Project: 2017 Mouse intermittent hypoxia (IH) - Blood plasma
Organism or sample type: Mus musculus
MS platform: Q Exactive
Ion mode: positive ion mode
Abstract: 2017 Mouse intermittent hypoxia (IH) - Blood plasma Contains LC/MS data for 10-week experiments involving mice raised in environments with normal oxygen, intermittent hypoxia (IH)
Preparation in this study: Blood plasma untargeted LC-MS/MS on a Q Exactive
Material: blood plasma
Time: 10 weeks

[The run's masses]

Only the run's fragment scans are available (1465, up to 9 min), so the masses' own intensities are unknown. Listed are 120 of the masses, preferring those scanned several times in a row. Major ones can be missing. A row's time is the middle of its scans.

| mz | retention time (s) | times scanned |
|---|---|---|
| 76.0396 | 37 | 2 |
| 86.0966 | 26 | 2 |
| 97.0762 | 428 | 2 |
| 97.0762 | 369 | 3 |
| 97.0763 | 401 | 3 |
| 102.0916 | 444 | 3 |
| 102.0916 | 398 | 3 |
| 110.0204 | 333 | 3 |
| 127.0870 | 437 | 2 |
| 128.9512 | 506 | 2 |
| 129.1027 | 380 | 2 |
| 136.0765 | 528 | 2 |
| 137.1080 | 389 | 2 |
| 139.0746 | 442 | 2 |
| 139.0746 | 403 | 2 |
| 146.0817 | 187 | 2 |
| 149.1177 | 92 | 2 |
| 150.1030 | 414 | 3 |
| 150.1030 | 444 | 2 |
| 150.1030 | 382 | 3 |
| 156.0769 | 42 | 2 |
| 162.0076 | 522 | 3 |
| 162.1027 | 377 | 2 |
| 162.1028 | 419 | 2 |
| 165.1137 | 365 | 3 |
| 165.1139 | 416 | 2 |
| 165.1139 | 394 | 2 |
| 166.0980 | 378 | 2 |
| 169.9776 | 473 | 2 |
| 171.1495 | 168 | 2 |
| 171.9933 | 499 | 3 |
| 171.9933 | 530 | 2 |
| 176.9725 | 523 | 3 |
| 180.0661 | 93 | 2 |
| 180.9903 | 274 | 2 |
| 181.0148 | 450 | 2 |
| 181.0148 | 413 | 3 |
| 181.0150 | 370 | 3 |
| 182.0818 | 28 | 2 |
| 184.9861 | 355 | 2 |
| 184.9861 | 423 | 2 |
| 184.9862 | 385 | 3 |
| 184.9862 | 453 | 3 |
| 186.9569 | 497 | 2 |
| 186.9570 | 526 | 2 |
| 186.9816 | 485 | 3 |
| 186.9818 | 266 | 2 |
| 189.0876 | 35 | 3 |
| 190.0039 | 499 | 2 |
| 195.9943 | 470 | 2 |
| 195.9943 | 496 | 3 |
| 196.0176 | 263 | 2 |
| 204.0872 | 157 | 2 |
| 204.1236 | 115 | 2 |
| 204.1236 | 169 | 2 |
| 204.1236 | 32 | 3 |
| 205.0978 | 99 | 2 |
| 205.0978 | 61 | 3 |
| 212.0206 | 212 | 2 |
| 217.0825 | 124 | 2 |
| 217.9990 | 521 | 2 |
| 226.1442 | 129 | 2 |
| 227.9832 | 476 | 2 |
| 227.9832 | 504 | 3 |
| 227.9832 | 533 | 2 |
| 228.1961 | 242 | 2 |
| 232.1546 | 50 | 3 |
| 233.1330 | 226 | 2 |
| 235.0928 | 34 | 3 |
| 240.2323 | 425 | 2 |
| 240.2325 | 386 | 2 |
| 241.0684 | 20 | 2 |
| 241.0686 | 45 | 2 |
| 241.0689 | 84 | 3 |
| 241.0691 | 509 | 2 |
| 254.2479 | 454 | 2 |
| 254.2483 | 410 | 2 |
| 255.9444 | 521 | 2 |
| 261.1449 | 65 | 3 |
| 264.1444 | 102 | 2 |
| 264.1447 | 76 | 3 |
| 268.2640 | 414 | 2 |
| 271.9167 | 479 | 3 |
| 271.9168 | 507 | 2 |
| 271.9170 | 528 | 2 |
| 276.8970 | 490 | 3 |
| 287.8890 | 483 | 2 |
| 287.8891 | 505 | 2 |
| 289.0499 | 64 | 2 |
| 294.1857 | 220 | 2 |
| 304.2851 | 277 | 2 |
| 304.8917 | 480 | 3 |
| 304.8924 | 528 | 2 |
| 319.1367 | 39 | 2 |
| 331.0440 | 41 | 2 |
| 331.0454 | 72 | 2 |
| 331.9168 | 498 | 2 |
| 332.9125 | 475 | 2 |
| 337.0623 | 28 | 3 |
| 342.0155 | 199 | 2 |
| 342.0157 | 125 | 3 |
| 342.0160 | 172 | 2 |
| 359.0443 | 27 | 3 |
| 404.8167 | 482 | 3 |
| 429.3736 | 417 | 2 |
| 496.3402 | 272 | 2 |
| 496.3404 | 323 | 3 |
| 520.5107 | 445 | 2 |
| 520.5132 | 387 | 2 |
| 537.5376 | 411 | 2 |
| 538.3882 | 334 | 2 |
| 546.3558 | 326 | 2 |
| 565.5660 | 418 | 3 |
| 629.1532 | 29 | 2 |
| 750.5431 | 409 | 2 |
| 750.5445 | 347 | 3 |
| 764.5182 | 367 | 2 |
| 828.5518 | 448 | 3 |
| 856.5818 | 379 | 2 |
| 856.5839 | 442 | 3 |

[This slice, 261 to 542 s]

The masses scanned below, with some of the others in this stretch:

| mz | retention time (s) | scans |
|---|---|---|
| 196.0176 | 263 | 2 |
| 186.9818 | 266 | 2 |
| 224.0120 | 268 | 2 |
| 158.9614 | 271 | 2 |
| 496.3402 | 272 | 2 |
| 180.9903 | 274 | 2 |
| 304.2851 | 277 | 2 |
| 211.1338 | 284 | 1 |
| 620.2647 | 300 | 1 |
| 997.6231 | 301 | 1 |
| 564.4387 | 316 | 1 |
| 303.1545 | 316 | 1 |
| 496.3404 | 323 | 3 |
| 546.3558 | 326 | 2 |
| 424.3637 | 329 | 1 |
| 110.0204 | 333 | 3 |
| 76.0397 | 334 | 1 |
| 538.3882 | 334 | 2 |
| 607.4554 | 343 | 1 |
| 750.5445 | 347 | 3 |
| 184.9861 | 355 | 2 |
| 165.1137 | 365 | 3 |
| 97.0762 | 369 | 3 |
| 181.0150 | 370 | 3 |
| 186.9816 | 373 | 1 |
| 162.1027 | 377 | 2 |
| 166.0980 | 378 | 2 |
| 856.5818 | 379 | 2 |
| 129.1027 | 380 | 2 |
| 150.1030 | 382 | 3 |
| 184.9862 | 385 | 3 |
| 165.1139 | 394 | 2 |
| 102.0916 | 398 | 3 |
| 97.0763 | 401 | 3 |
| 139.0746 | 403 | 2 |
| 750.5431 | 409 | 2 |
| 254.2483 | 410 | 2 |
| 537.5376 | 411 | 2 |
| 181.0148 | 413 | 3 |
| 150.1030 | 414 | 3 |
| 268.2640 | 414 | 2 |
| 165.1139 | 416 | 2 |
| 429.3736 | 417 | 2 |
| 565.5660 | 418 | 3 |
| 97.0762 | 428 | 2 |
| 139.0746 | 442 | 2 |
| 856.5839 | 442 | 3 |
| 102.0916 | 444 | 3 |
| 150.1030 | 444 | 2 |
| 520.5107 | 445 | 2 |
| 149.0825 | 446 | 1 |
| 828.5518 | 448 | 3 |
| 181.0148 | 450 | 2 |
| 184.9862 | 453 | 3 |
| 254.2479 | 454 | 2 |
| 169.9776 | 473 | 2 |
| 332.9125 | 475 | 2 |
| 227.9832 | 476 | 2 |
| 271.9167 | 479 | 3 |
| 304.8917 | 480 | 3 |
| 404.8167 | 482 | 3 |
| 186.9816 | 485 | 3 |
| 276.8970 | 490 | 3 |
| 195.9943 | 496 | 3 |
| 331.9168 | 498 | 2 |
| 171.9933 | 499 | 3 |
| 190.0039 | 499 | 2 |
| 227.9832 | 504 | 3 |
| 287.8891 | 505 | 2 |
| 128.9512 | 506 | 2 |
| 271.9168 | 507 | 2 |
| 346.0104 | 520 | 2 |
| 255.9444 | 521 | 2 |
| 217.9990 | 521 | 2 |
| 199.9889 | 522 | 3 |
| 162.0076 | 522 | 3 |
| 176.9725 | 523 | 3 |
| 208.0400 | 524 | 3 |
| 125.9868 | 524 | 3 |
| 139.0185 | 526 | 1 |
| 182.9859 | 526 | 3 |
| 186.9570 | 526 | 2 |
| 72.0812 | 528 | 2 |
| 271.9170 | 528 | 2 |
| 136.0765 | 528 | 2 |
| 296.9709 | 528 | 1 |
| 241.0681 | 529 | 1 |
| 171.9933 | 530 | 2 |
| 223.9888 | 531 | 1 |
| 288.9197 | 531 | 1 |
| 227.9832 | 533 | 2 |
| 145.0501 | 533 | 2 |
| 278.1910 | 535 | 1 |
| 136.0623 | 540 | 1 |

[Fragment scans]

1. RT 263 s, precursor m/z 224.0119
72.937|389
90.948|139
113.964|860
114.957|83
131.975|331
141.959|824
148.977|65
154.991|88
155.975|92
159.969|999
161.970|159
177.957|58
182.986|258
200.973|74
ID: Reads as inorganic or metal-containing ion. (p = 0.80)

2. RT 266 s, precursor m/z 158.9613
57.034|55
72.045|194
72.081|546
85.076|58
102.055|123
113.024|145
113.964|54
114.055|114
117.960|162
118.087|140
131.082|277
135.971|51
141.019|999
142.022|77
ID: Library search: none. No formula scored well.

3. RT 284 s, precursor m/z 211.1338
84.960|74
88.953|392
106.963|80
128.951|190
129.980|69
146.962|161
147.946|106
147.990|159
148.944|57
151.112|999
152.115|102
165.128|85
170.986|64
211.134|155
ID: C12H19O3+; most likely C12H18O3 as [M+H]+. No structure assigned.

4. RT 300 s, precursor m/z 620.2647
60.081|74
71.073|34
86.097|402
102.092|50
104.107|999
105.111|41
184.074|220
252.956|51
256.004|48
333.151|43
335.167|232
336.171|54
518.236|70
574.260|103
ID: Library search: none. No formula scored well. Losses from the precursor: CH2O2 to 574.260. Fragments with one fitting formula: 104.107 C5H14NO+, 86.097 C5H12N+, 60.081 C3H10N+.

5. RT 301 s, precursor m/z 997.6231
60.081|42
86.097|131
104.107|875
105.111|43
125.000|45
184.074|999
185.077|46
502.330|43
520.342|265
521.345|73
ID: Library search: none. No formula scored well. Fragments with one fitting formula: 104.107 C5H14NO+, 86.097 C5H12N+.

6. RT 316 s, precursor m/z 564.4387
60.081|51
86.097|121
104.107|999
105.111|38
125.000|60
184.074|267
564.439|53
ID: C30H63NO6P+; most likely C30H62NO6P as [M+H]+. No structure assigned. (p = 0.94). Likely class: Glycerophospholipids.
Annotated peaks: 564.439: precursor; 184.074: C5H15NO4P+; 125.000: C2H6O4P+; 104.107: C5H14NO+; 86.097: C5H12N+; 60.081: C3H10N+

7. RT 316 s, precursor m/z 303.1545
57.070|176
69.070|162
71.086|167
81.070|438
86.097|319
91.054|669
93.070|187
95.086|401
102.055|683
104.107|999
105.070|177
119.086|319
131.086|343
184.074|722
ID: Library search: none. Tentative formulas, best first: C13H23N2O6+ 0.23. Fragments with one fitting formula: 131.086 C10H11+, 119.086 C9H11+, 105.070 C8H9+, 104.107 C5H14NO+, 102.055 C4H8NO2+, 95.086 C7H11+, 93.070 C7H9+, 91.054 C7H7+, 86.097 C5H12N+, 81.070 C6H9+, 71.086 C5H11+, 69.070 C5H9+, 57.070 C4H9+.

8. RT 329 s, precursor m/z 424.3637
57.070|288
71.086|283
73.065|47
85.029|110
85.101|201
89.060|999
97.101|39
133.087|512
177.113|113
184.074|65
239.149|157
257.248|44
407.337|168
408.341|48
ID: [M+NH4]+ of C22H46O6; a weak lead is Laureth-5, CCCCCCCCCCCCOCCOCCOCCOCCOCCO or something close to it. (p = 0.69). Likely class: Organooxygen compounds.
Annotated peaks: 407.337: C22H47O6+ (loss of NH3); 239.149: C10H23O6+; 85.101: C6H13+; 85.029: C4H5O2+; 73.065: C4H9O+; 71.086: C5H11+; 57.070: C4H9+

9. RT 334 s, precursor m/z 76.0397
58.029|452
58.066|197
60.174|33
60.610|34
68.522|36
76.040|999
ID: C2H6NO2+; most likely C2H5NO2 as [M+H]+. No structure assigned. (p = 0.99). Likely class: Carboxylic acids and derivatives.
Annotated peaks: 76.040: precursor; 58.029: C2H4NO+ (loss of H2O)
Candidates for C2H5NO2 [M+H]+, with the chance of each: 0.45 Glycine, NCC(=O)O; 0.55 something else

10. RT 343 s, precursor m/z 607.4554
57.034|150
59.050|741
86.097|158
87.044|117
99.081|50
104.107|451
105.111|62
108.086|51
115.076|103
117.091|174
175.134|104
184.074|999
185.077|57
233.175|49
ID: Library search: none. No formula scored well. Fragments with one fitting formula: 115.076 C6H11O2+, 104.107 C5H14NO+, 87.044 C4H7O2+, 86.097 C5H12N+, 59.050 C3H7O+, 57.034 C3H5O+.

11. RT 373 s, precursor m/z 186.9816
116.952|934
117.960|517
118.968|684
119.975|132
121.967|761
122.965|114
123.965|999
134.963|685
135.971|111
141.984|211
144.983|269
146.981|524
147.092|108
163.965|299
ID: Reads as inorganic or metal-containing ion. (p = 0.80)

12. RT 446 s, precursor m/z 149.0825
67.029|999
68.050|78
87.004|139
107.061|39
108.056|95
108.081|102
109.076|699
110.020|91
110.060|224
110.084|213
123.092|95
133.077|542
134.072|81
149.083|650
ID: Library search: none. No formula scored well. Fragments with one fitting formula: 108.081 C7H10N+, 68.050 C4H6N+, 67.029 C3H3N2+.

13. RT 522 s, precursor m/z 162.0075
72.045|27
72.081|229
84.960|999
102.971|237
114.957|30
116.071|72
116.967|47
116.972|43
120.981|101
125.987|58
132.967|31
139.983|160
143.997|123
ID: Reads as inorganic or metal-containing ion. (p = 0.80)

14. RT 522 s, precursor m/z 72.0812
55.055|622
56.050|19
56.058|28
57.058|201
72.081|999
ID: Ion formula probably C4H10N+. (p = 0.87).
Annotated peaks: 72.081: precursor; 55.055: C4H7+ (loss of NH3)

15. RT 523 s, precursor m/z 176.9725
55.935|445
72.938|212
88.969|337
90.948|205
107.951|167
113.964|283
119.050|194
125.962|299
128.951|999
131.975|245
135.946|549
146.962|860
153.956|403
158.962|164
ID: Reads as inorganic or metal-containing ion. (p = 0.80)

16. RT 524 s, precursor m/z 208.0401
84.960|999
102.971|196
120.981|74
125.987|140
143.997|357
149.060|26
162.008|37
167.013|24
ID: Reads as calcium adduct ion (CaC7H10N3O2+). (p = 0.80)

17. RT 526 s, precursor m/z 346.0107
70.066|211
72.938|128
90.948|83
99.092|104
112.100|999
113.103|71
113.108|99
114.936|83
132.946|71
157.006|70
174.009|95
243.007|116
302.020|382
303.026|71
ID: Reads as iron adduct ion (FeC10H14N2O8+). (p = 0.67)

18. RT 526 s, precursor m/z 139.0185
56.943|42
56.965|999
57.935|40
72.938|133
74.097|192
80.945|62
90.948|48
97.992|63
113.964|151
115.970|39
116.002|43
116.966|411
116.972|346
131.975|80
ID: Reads as inorganic or metal-containing ion. (p = 0.80)

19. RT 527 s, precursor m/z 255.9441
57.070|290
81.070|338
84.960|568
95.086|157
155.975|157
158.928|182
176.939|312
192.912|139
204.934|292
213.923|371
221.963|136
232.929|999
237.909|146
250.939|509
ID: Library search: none. No formula scored well.

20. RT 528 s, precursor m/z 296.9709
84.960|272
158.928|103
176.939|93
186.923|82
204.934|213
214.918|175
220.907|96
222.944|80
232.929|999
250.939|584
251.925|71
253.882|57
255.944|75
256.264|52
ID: Reads as inorganic or metal-containing ion. (p = 0.80)

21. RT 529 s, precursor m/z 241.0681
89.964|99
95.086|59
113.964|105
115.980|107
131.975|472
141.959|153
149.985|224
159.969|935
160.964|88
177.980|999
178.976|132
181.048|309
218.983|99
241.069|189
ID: The ion is C9H14NaO6+. Much of the strong signal is not assigned to this ion.

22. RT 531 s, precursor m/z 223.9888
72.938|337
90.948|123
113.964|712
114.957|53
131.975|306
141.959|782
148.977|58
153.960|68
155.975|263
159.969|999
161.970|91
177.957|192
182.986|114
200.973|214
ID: Reads as inorganic or metal-containing ion. (p = 0.80)

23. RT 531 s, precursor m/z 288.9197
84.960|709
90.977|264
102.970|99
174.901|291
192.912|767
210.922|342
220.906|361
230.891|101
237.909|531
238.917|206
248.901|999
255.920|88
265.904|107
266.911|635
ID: Reads as inorganic or metal-containing ion. (p = 0.80)

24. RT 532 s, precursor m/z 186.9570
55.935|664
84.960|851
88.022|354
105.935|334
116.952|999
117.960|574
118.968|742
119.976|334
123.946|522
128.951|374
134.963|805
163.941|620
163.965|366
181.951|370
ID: Reads as inorganic or metal-containing ion. (p = 0.80)

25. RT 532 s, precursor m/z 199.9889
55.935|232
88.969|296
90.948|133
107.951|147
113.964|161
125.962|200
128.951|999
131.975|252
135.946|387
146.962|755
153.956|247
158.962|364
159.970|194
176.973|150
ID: Reads as inorganic or metal-containing ion. (p = 0.80)

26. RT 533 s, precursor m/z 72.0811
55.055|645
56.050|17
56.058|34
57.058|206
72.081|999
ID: The ion is C4H10N+. (p = 1.00).
Annotated peaks: 72.081: precursor; 55.055: C4H7+ (loss of NH3)

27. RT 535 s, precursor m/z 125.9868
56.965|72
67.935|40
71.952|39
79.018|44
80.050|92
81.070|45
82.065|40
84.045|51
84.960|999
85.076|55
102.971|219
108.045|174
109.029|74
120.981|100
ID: Reads as calcium adduct ion (CaC3H4NO2+). (p = 0.65)

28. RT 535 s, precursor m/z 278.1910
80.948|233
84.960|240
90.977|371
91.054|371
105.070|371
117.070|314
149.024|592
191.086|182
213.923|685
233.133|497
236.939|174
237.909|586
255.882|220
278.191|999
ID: The ion is C20H24N+. Much of the strong signal is not assigned to this ion.

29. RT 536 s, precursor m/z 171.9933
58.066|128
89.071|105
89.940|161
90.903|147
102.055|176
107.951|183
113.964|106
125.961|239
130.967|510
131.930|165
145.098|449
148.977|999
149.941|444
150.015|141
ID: Reads as inorganic or metal-containing ion. (p = 0.80)

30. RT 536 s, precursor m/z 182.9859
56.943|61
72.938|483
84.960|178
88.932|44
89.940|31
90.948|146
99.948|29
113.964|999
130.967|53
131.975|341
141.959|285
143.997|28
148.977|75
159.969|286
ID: Reads as inorganic or metal-containing ion. (p = 0.80)

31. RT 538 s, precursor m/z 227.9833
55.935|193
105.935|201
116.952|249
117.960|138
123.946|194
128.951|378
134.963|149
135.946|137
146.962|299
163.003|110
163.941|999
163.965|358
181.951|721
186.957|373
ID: Reads as inorganic or metal-containing ion. (p = 0.80)

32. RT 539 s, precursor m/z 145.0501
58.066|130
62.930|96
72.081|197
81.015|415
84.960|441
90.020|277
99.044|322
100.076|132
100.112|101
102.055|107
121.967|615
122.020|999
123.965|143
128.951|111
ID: Ion formula probably C6H9O4+. Much of the strong signal is not assigned to this ion.

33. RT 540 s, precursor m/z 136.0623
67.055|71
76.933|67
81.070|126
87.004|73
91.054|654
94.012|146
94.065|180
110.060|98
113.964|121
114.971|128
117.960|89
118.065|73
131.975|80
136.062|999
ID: Ion formula probably C5H6N5+.

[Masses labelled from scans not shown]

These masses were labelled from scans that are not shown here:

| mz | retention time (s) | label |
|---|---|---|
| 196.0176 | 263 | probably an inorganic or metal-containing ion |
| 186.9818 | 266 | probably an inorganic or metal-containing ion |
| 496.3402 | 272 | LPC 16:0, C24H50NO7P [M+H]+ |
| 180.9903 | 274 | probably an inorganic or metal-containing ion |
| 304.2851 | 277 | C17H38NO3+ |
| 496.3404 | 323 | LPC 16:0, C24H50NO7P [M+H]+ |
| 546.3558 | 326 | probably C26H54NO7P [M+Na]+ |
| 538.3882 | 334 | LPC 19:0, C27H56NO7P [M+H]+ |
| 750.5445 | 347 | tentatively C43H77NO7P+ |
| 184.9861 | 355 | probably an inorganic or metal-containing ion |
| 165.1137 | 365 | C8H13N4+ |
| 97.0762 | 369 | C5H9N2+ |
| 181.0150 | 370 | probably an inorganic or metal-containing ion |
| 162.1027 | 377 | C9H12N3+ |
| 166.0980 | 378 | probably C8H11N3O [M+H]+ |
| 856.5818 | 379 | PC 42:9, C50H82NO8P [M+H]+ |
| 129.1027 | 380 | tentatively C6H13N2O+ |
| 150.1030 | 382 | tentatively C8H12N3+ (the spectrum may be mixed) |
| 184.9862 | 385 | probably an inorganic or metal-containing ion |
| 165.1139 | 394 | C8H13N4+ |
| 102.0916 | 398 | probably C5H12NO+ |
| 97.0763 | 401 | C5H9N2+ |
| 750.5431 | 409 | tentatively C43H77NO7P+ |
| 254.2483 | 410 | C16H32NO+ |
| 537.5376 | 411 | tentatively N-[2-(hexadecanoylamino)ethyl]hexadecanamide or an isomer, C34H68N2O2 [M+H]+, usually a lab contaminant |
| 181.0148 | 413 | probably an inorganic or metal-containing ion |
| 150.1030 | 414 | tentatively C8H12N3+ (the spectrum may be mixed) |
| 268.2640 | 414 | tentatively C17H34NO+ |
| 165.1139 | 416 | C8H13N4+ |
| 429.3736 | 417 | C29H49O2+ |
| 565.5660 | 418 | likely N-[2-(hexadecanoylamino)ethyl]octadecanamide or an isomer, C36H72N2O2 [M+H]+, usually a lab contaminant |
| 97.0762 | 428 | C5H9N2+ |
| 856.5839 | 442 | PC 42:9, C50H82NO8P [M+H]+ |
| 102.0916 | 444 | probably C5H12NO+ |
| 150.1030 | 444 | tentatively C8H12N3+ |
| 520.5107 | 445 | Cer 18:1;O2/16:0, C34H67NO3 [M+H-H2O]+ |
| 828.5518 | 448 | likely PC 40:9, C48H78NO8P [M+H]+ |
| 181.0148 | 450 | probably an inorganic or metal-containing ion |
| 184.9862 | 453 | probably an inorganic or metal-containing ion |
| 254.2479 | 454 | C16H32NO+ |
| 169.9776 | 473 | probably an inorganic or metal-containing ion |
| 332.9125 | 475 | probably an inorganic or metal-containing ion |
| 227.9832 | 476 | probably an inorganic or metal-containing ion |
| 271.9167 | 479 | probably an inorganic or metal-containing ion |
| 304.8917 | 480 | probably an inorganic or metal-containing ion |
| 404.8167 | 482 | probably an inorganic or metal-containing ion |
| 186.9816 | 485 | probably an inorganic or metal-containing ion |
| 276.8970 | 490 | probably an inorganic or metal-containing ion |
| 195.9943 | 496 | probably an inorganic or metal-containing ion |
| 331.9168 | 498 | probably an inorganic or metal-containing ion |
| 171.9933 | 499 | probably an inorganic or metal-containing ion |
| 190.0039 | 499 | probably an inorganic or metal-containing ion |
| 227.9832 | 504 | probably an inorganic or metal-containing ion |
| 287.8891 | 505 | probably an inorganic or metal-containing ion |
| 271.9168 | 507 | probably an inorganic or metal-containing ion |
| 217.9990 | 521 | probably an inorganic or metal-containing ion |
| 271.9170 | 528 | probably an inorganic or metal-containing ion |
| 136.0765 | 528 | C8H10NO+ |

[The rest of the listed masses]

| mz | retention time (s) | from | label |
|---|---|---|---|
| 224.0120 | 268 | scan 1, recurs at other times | probably an inorganic or metal-containing ion (perhaps background, or a peak's tail) |
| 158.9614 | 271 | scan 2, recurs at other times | unassigned (perhaps background, or a peak's tail) |
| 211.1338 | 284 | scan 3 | probably C12H18O3 [M+H]+ |
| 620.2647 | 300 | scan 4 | unassigned |
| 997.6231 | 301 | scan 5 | unassigned |
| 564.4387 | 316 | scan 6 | probably C30H62NO6P [M+H]+ |
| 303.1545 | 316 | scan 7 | unassigned |
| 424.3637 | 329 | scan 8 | tentatively Laureth-5 or an isomer, C22H46O6 [M+NH4]+, usually a lab contaminant |
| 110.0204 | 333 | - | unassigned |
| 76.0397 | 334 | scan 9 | probably C2H5NO2 [M+H]+ |
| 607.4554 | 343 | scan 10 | unassigned |
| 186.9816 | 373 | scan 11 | probably an inorganic or metal-containing ion |
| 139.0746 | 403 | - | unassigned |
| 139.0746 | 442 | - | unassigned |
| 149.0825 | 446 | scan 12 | unassigned |
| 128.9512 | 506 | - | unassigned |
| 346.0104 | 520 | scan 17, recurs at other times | probably an iron adduct ion (perhaps background, or a peak's tail) |
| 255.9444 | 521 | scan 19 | unassigned |
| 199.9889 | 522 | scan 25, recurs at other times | probably an inorganic or metal-containing ion (perhaps background, or a peak's tail) |
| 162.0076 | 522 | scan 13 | probably an inorganic or metal-containing ion |
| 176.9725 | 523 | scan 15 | probably an inorganic or metal-containing ion |
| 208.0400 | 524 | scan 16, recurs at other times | probably a calcium adduct ion (perhaps background, or a peak's tail) |
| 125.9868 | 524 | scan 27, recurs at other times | probably a calcium adduct ion (perhaps background, or a peak's tail) |
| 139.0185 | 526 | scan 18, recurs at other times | probably an inorganic or metal-containing ion (perhaps background, or a peak's tail) |
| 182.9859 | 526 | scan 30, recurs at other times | probably an inorganic or metal-containing ion (perhaps background, or a peak's tail) |
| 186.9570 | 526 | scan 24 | probably an inorganic or metal-containing ion |
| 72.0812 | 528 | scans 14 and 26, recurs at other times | tentatively C4H10N+ (perhaps background, or a peak's tail) |
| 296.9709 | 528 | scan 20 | probably an inorganic or metal-containing ion |
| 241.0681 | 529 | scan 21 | probably C9H14NaO6+ (the spectrum may be mixed) |
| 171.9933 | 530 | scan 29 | probably an inorganic or metal-containing ion |
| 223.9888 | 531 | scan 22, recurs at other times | probably an inorganic or metal-containing ion (perhaps background, or a peak's tail) |
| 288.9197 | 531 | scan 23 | probably an inorganic or metal-containing ion |
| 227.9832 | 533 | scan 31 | probably an inorganic or metal-containing ion |
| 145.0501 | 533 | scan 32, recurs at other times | tentatively C6H9O4+ (the spectrum may be mixed) (perhaps background, or a peak's tail) |
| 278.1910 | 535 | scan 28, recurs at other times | probably C20H24N+ (the spectrum may be mixed) (perhaps background, or a peak's tail) |
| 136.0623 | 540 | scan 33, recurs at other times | tentatively C5H6N5+ (perhaps background, or a peak's tail) |